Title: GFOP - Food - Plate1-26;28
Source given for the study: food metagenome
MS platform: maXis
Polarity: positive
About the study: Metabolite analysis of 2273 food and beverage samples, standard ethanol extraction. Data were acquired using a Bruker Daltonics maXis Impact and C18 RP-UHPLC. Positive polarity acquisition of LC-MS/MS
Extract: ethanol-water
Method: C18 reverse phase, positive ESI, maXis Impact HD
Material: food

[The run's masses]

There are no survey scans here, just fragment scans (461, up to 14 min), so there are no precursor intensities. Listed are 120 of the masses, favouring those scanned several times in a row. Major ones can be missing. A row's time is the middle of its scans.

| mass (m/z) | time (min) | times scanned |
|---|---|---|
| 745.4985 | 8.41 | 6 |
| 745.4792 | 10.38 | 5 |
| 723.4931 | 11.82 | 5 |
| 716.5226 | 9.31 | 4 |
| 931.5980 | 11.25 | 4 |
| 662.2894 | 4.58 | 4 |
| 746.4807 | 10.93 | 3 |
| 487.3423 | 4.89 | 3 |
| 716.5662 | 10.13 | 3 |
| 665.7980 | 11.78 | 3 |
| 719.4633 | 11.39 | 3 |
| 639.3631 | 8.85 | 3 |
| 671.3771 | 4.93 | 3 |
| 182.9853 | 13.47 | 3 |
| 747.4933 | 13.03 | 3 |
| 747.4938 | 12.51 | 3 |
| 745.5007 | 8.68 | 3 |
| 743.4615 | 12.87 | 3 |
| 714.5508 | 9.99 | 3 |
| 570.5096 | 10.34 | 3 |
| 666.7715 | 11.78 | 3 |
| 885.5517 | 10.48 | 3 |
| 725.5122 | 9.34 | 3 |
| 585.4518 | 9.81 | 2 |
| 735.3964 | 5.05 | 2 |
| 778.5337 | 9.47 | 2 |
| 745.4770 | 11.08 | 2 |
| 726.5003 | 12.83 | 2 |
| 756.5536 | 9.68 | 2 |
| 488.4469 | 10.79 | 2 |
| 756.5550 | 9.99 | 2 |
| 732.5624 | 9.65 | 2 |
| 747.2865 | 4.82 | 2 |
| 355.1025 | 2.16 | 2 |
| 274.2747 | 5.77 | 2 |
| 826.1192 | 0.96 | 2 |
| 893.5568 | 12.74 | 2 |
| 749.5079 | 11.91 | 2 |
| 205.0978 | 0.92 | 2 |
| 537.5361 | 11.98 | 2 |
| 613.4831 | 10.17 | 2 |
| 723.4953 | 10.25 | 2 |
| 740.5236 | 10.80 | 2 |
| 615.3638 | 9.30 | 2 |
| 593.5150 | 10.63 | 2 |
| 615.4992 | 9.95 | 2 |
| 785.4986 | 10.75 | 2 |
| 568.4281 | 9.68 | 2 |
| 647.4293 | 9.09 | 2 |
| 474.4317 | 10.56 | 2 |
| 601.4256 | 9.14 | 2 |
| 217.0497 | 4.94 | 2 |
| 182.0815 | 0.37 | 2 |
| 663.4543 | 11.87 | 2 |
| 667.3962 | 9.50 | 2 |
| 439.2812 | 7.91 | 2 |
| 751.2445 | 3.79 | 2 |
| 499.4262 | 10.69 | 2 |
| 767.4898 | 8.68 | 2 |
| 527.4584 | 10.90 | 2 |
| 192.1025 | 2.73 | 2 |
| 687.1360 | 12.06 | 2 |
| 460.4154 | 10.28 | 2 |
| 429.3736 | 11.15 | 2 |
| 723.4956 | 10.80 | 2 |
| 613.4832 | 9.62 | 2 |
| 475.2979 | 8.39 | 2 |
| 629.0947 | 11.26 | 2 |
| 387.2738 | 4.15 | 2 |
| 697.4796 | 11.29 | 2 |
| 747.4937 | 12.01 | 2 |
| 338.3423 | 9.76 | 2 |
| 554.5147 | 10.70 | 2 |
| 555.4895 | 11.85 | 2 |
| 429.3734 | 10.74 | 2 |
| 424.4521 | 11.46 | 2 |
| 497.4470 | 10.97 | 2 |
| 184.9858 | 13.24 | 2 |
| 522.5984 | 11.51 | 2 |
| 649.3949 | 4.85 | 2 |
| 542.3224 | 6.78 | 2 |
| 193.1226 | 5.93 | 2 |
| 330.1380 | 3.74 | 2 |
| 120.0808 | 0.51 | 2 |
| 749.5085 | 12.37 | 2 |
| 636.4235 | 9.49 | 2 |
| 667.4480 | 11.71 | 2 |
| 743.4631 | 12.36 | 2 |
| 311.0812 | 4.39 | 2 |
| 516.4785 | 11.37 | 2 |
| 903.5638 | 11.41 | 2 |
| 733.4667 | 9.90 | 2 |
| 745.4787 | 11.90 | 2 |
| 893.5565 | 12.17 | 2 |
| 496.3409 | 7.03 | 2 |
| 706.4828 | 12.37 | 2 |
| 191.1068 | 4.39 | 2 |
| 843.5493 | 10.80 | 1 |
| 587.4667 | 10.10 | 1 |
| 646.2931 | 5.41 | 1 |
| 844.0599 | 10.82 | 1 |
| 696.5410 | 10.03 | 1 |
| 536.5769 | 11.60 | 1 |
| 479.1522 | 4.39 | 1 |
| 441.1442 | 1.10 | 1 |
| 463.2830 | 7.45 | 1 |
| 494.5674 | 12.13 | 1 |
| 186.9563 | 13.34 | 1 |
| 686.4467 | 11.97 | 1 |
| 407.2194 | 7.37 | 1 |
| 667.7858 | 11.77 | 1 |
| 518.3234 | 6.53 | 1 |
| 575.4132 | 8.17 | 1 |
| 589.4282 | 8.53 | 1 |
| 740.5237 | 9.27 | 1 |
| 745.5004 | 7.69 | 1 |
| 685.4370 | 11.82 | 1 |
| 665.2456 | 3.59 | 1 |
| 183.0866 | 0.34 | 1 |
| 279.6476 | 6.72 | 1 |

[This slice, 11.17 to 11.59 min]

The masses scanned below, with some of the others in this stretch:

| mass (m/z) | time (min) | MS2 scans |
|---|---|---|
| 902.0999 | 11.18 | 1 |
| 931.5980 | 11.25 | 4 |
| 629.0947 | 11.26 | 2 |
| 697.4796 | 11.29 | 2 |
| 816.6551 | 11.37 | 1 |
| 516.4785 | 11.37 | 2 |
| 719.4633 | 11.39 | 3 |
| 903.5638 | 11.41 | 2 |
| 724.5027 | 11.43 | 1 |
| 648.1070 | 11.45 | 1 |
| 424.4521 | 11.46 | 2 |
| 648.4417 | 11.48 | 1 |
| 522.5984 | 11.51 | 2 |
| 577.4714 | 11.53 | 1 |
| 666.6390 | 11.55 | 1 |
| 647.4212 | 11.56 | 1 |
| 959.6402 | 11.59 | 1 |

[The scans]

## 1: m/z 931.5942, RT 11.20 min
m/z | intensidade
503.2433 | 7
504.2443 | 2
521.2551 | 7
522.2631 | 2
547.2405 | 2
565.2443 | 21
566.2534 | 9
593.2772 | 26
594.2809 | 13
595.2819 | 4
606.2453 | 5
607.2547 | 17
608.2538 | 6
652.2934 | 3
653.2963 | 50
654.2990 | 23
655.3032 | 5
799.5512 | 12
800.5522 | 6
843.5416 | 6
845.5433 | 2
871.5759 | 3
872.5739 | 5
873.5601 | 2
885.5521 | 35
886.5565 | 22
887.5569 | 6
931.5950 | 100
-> Neutral losses: C2H6O to 885.5521, C5H8O4 to 799.5512.

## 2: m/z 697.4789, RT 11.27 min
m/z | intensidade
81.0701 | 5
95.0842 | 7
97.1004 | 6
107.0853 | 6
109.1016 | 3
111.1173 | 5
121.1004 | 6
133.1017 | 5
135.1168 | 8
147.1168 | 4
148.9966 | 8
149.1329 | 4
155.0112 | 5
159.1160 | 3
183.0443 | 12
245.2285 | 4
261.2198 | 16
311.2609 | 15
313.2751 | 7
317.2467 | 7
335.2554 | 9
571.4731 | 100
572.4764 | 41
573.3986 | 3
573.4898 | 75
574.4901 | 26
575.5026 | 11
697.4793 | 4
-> [M+H]+ of C39H69O8P; a weak lead is CCC=CCC=CCC=CCCCCCCCC(=O)OC(COC(=O)CCCCCCCC=CCCCCCC)COP(=O)(O)OCC or something close to it. Class: Glycerophospholipids.
Peak formulas, by exact mass:
- 697.4793 C39H70O8P+ (precursor)
- 575.5026 C37H67O4+ loss of C2H3O4P
- 573.4898 C37H65O4+ loss of C2H5O4P
- 571.4731 C37H63O4+ loss of C2H7O4P
- 317.2467 C21H33O2+
- 313.2751 C19H37O3+
- 183.0443 C12H7O2+
- 155.0112 C3H8O5P+
- 149.1329 C11H17+
- 147.1168 C11H15+
- 135.1168 C10H15+
- 133.1017 C10H13+
- 121.1004 C9H13+
- 111.1173 C8H15+
- 107.0853 C8H11+
- 97.1004 C7H13+
- 81.0701 C6H9+
Candidates for C39H69O8P [M+H]+, with the chance of each:
- CCC=CCC=CCC=CCCCCCCCC(=O)OC(COC(=O)CCCCCCCC=CCCCCCC)COP(=O)(O)OCC: 17%
- CCC=CCC=CCC=CCCCCCCCCCC(=O)OC(COC(=O)CCCCCCCC=CCCCC)COP(=O)(O)OCC: 6%
- CCC=CCC=CCC=CCCCCCCCC(=O)OCC(COP(=O)(O)OCC)OC(=O)CCCCCCCC=CCCCCCC (in silico): 4%
- none of these: 73%

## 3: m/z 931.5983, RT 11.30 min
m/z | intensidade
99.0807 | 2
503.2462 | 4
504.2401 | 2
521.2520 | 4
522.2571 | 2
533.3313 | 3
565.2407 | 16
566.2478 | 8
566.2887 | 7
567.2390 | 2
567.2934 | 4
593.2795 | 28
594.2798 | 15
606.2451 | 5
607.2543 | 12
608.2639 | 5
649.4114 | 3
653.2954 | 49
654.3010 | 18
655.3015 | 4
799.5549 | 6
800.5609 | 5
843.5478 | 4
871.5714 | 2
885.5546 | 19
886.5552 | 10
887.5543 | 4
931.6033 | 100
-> Neutral losses: C2H6O to 885.5546, C5H8O4 to 799.5549.

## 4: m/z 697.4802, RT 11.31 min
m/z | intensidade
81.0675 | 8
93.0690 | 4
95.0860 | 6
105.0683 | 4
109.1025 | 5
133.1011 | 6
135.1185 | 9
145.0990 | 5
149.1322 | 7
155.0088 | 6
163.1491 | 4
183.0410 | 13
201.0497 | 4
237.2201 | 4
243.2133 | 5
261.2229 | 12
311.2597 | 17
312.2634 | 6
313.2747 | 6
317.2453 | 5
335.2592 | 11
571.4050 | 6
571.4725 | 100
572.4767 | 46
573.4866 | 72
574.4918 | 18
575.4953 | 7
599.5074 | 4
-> [M+H]+ of C39H69O8P; a weak lead is CCC=CCC=CCC=CCCCCCCCC(=O)OC(COC(=O)CCCCCCCC=CCCCCCC)COP(=O)(O)OCC or something close to it. Class: Glycerophospholipids.
Peak formulas, by exact mass:
- 573.4866 C37H65O4+ loss of C2H5O4P
- 571.4725 C37H63O4+ loss of C2H7O4P
- 335.2592 C21H35O3+
- 313.2747 C19H37O3+
- 311.2597 C19H35O3+
- 183.0410 C5H12O5P+
- 163.1491 C12H19+
- 149.1322 C11H17+
- 133.1011 C10H13+
- 95.0860 C7H11+
- 93.0690 C7H9+
Candidates for C39H69O8P [M+H]+, with the chance of each:
- CCC=CCC=CCC=CCCCCCCCC(=O)OC(COC(=O)CCCCCCCC=CCCCCCC)COP(=O)(O)OCC: 25%
- CCC=CCC=CCC=CCCCCCCCC(=O)OCC(COP(=O)(O)OCC)OC(=O)CCCCCCCC=CCCCCCC (in silico): 5%
- none of these: 70%

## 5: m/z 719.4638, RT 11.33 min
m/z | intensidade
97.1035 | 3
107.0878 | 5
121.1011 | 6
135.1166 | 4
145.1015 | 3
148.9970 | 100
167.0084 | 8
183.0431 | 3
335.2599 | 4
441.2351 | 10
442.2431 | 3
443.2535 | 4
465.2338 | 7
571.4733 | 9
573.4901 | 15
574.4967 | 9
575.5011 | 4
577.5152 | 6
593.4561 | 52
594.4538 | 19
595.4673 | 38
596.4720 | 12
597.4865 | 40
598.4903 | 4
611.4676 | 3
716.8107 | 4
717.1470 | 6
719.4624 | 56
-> Likely formula C39H69O8P ([M+Na]+, ion C39H69NaO8P+). Class: Glycerophospholipids.
Peak formulas, by exact mass:
- 719.4624 C39H69NaO8P+ (precursor)
- 597.4865 C37H66NaO4+ loss of C2H3O4P
- 595.4673 C37H64NaO4+ loss of C2H5O4P
- 573.4901 C37H65O4+ loss of C2H4NaO4P
- 571.4733 C37H63O4+ loss of C2H6NaO4P
- 167.0084 C2H9NaO5P+
- 148.9970 C2H7NaO4P+
- 121.1011 C9H13+

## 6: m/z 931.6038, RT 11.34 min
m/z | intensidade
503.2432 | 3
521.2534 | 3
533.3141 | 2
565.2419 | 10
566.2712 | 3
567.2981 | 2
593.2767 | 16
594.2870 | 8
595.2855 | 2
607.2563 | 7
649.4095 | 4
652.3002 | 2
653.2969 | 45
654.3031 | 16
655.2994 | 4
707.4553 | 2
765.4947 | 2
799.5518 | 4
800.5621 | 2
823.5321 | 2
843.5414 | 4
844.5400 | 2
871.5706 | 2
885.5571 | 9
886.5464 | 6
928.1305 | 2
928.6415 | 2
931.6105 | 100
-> Neutral losses: C2H7N to 886.5464, C2H6O to 885.5571.

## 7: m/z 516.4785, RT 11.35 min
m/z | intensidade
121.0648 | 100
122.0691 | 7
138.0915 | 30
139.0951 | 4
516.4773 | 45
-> [M+H]+ of C34H61NO2; a weak lead is N-[2-(4-hydroxyphenyl)ethyl]hexacosanamide, CCCCCCCCCCCCCCCCCCCCCCCCCC(=O)NCCc1ccc(O)cc1 or something close to it. Class: Phenols.
Peak formulas, by exact mass:
- 516.4773 C34H62NO2+ (precursor)
- 138.0915 C8H12NO+
- 121.0648 C8H9O+

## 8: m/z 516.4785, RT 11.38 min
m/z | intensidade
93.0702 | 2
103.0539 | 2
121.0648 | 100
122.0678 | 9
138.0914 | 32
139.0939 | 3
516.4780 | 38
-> [M+H]+ of C34H61NO2; a weak lead is N-[2-(4-hydroxyphenyl)ethyl]hexacosanamide, CCCCCCCCCCCCCCCCCCCCCCCCCC(=O)NCCc1ccc(O)cc1 or something close to it. Class: Phenols.
Peak formulas, by exact mass:
- 516.4780 C34H62NO2+ (precursor)
- 138.0914 C8H12NO+
- 121.0648 C8H9O+

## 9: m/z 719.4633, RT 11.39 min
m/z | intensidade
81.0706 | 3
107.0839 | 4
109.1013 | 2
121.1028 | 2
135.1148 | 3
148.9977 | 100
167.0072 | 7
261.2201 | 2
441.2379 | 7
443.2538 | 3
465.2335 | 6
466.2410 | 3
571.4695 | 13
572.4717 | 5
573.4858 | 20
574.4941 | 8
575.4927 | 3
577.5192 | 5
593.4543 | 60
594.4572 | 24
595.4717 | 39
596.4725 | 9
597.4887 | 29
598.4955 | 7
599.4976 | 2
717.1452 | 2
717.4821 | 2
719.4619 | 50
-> Likely formula C39H69O8P ([M+Na]+, ion C39H69NaO8P+). Class: Glycerophospholipids.
Peak formulas, by exact mass:
- 719.4619 C39H69NaO8P+ (precursor)
- 595.4717 C37H64NaO4+ loss of C2H5O4P
- 577.5192 C37H69O4+ loss of C2NaO4P
- 167.0072 C2H9NaO5P+
- 148.9977 C2H7NaO4P+

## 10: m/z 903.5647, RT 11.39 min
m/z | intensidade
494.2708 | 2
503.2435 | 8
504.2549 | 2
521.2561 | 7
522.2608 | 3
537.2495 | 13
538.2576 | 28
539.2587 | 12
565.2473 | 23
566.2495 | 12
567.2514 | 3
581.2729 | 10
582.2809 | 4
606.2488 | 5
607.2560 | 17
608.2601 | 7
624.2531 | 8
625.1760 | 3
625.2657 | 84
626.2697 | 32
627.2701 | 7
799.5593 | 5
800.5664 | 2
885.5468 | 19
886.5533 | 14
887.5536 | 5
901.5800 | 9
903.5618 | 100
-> [M+H]+ of C55H74N4O7; a weak lead is C=Cc1c(C)c2cc3nc(c4c5nc(cc6[nH]c(cc1[nH]2)c(C)c6CC)C(C)=C5C(=O)OC4(O)C(=O)OC)C(CCC(=O)OCC=C(C)CCCC(C)CCCC(C)CCCC(C)C)C3C or something close to it. This scan alone may not settle the call.
Peak formulas, by exact mass:
- 903.5618 C55H75N4O7+ (precursor)
- 625.2657 C35H37N4O7+
- 607.2560 C35H35N4O6+
- 606.2488 C37H36NO7+
- 581.2729 C34H37N4O5+
- 566.2495 C33H34N4O5+•
- 565.2473 C33H33N4O5+
- 537.2495 C32H33N4O4+

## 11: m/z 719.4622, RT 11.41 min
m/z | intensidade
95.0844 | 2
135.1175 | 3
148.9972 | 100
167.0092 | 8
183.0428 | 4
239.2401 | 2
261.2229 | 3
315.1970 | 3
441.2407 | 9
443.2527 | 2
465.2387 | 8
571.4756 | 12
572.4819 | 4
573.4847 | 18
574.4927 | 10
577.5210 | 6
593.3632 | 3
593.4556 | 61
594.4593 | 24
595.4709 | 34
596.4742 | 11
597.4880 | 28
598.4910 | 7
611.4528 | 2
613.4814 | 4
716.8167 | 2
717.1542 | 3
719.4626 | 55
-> Likely formula C39H69O8P ([M+Na]+, ion C39H69NaO8P+). Class: Glycerophospholipids.
Peak formulas, by exact mass:
- 719.4626 C39H69NaO8P+ (precursor)
- 597.4880 C37H66NaO4+ loss of C2H3O4P
- 595.4709 C37H64NaO4+ loss of C2H5O4P
- 577.5210 C37H69O4+ loss of C2NaO4P
- 441.2407 C23H38O6P+
- 148.9972 C2H7NaO4P+

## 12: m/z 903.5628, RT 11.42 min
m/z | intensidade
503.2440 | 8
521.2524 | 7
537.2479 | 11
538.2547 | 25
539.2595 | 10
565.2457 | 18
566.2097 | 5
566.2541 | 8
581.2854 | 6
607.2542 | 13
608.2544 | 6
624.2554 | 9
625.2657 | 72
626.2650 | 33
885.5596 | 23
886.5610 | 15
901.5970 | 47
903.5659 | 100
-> [M+H]+ of C55H74N4O7; a weak lead is C=Cc1c(C)c2cc3nc(c4c5nc(cc6[nH]c(cc1[nH]2)c(C)c6CC)C(C)=C5C(=O)OC4(O)C(=O)OC)C(CCC(=O)OCC=C(C)CCCC(C)CCCC(C)CCCC(C)C)C3C or something close to it. This scan alone may not settle the call.
Peak formulas, by exact mass:
- 903.5659 C55H75N4O7+ (precursor)
- 886.5610 C55H74N4O6+•
- 625.2657 C35H37N4O7+
- 624.2554 C35H36N4O7+•
- 607.2542 C35H35N4O6+
- 566.2541 C35H36NO6+
- 565.2457 C33H33N4O5+
- 538.2547 C29H36N3O7+
- 537.2479 C32H33N4O4+

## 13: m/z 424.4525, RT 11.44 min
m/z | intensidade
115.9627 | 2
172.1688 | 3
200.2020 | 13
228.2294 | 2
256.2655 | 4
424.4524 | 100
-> [M+H]+ of C28H57NO; a weak lead is N-hexadecyldodecanamide, CCCCCCCCCCCCCCCCNC(=O)CCCCCCCCCCC or something close to it.
Peak formulas, by exact mass:
- 424.4524 C28H58NO+ (precursor)
- 200.2020 C12H26NO+
- 172.1688 C10H22NO+
Candidates for C28H57NO [M+H]+, with the chance of each:
- N-hexadecyldodecanamide, CCCCCCCCCCCCCCCCNC(=O)CCCCCCCCCCC: 14%
- N-octadecyldecanamide, CCCCCCCCCCCCCCCCCCNC(=O)CCCCCCCCC: 12%
- N-dodecylhexadecanamide, CCCCCCCCCCCCCCCC(=O)NCCCCCCCCCCCC: 7%
- none of these: 67%

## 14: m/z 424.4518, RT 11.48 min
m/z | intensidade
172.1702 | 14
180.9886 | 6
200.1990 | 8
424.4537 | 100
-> Ion formula probably C28H58NO+.
Peak formulas, by exact mass:
- 424.4537 C28H58NO+ (precursor)
- 172.1702 C10H22NO+
Candidates for C28H57NO [M+H]+, with the chance of each:
- N-octadecyldecanamide, CCCCCCCCCCCCCCCCCCNC(=O)CCCCCCCCC: 46%
- N-hexadecyldodecanamide, CCCCCCCCCCCCCCCCNC(=O)CCCCCCCCCCC: 6%
- none of these: 48%

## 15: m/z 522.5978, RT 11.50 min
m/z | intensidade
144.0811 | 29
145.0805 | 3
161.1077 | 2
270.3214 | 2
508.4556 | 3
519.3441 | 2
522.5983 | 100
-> Composition C36H76N+; not identified further. This scan alone may not settle the call.

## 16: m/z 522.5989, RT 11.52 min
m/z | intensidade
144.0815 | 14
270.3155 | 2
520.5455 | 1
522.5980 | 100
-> Ion formula probably C36H76N+.

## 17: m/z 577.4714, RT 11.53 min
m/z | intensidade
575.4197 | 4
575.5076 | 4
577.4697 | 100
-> Ion formula probably C36H62N2NaO2+. This ion alone may not settle the call.

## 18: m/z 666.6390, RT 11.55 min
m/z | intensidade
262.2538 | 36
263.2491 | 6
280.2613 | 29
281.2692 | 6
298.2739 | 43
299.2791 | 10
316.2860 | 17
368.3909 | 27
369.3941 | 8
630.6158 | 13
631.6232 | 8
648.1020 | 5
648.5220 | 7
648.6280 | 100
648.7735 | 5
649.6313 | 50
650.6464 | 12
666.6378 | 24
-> Tentatively the lipid Cer 42:1;O3 (C42H83NO4, [M+H]+).
Peak formulas, by exact mass:
- 666.6378 C42H84NO4+ (precursor)
- 648.6280 C42H82NO3+ loss of H2O
- 630.6158 C42H80NO2+ loss of 2 H2O
- 316.2860 C18H38NO3+
- 298.2739 C18H36NO2+
- 262.2538 C18H32N+

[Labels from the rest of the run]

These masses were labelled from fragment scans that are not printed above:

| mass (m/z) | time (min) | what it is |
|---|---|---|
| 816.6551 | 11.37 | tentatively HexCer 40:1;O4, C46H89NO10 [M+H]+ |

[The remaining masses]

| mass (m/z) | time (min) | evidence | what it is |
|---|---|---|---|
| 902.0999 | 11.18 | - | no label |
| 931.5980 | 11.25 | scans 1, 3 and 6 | no label |
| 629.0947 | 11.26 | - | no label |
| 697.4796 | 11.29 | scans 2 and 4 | tentatively CCC=CCC=CCC=CCCCCCCCC(=O)OC(COC(=O)CCCCCCCC=CCCCCCC)COP(=O)(O)OCC or an isomer, C39H69O8P [M+H]+ |
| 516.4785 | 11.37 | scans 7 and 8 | tentatively N-[2-(4-hydroxyphenyl)ethyl]hexacosanamide or an isomer, C34H61NO2 [M+H]+ |
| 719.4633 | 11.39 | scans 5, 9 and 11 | probably C39H69O8P [M+Na]+ |
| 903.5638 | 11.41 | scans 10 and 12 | tentatively C=Cc1c(C)c2cc3nc(c4c5nc(cc6[nH]c(cc1[nH]2)c(C)c6CC)C(C)=C5C(=O)OC4(O)C(=O)OC)C(CCC(=O)OCC=C(C)CCCC(C)CCCC(C)CCCC(C)C)C3C or an isomer, C55H74N4O7 [M+H]+ |
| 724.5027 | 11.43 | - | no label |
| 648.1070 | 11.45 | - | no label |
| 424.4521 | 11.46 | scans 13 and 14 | tentatively N-hexadecyldodecanamide or an isomer, C28H57NO [M+H]+ |
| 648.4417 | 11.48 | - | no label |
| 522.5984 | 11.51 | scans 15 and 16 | probably C36H76N+ |
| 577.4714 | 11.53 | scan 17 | tentatively C36H62N2NaO2+ |
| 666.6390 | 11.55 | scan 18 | tentatively Cer 42:1;O3, C42H83NO4 [M+H]+ |
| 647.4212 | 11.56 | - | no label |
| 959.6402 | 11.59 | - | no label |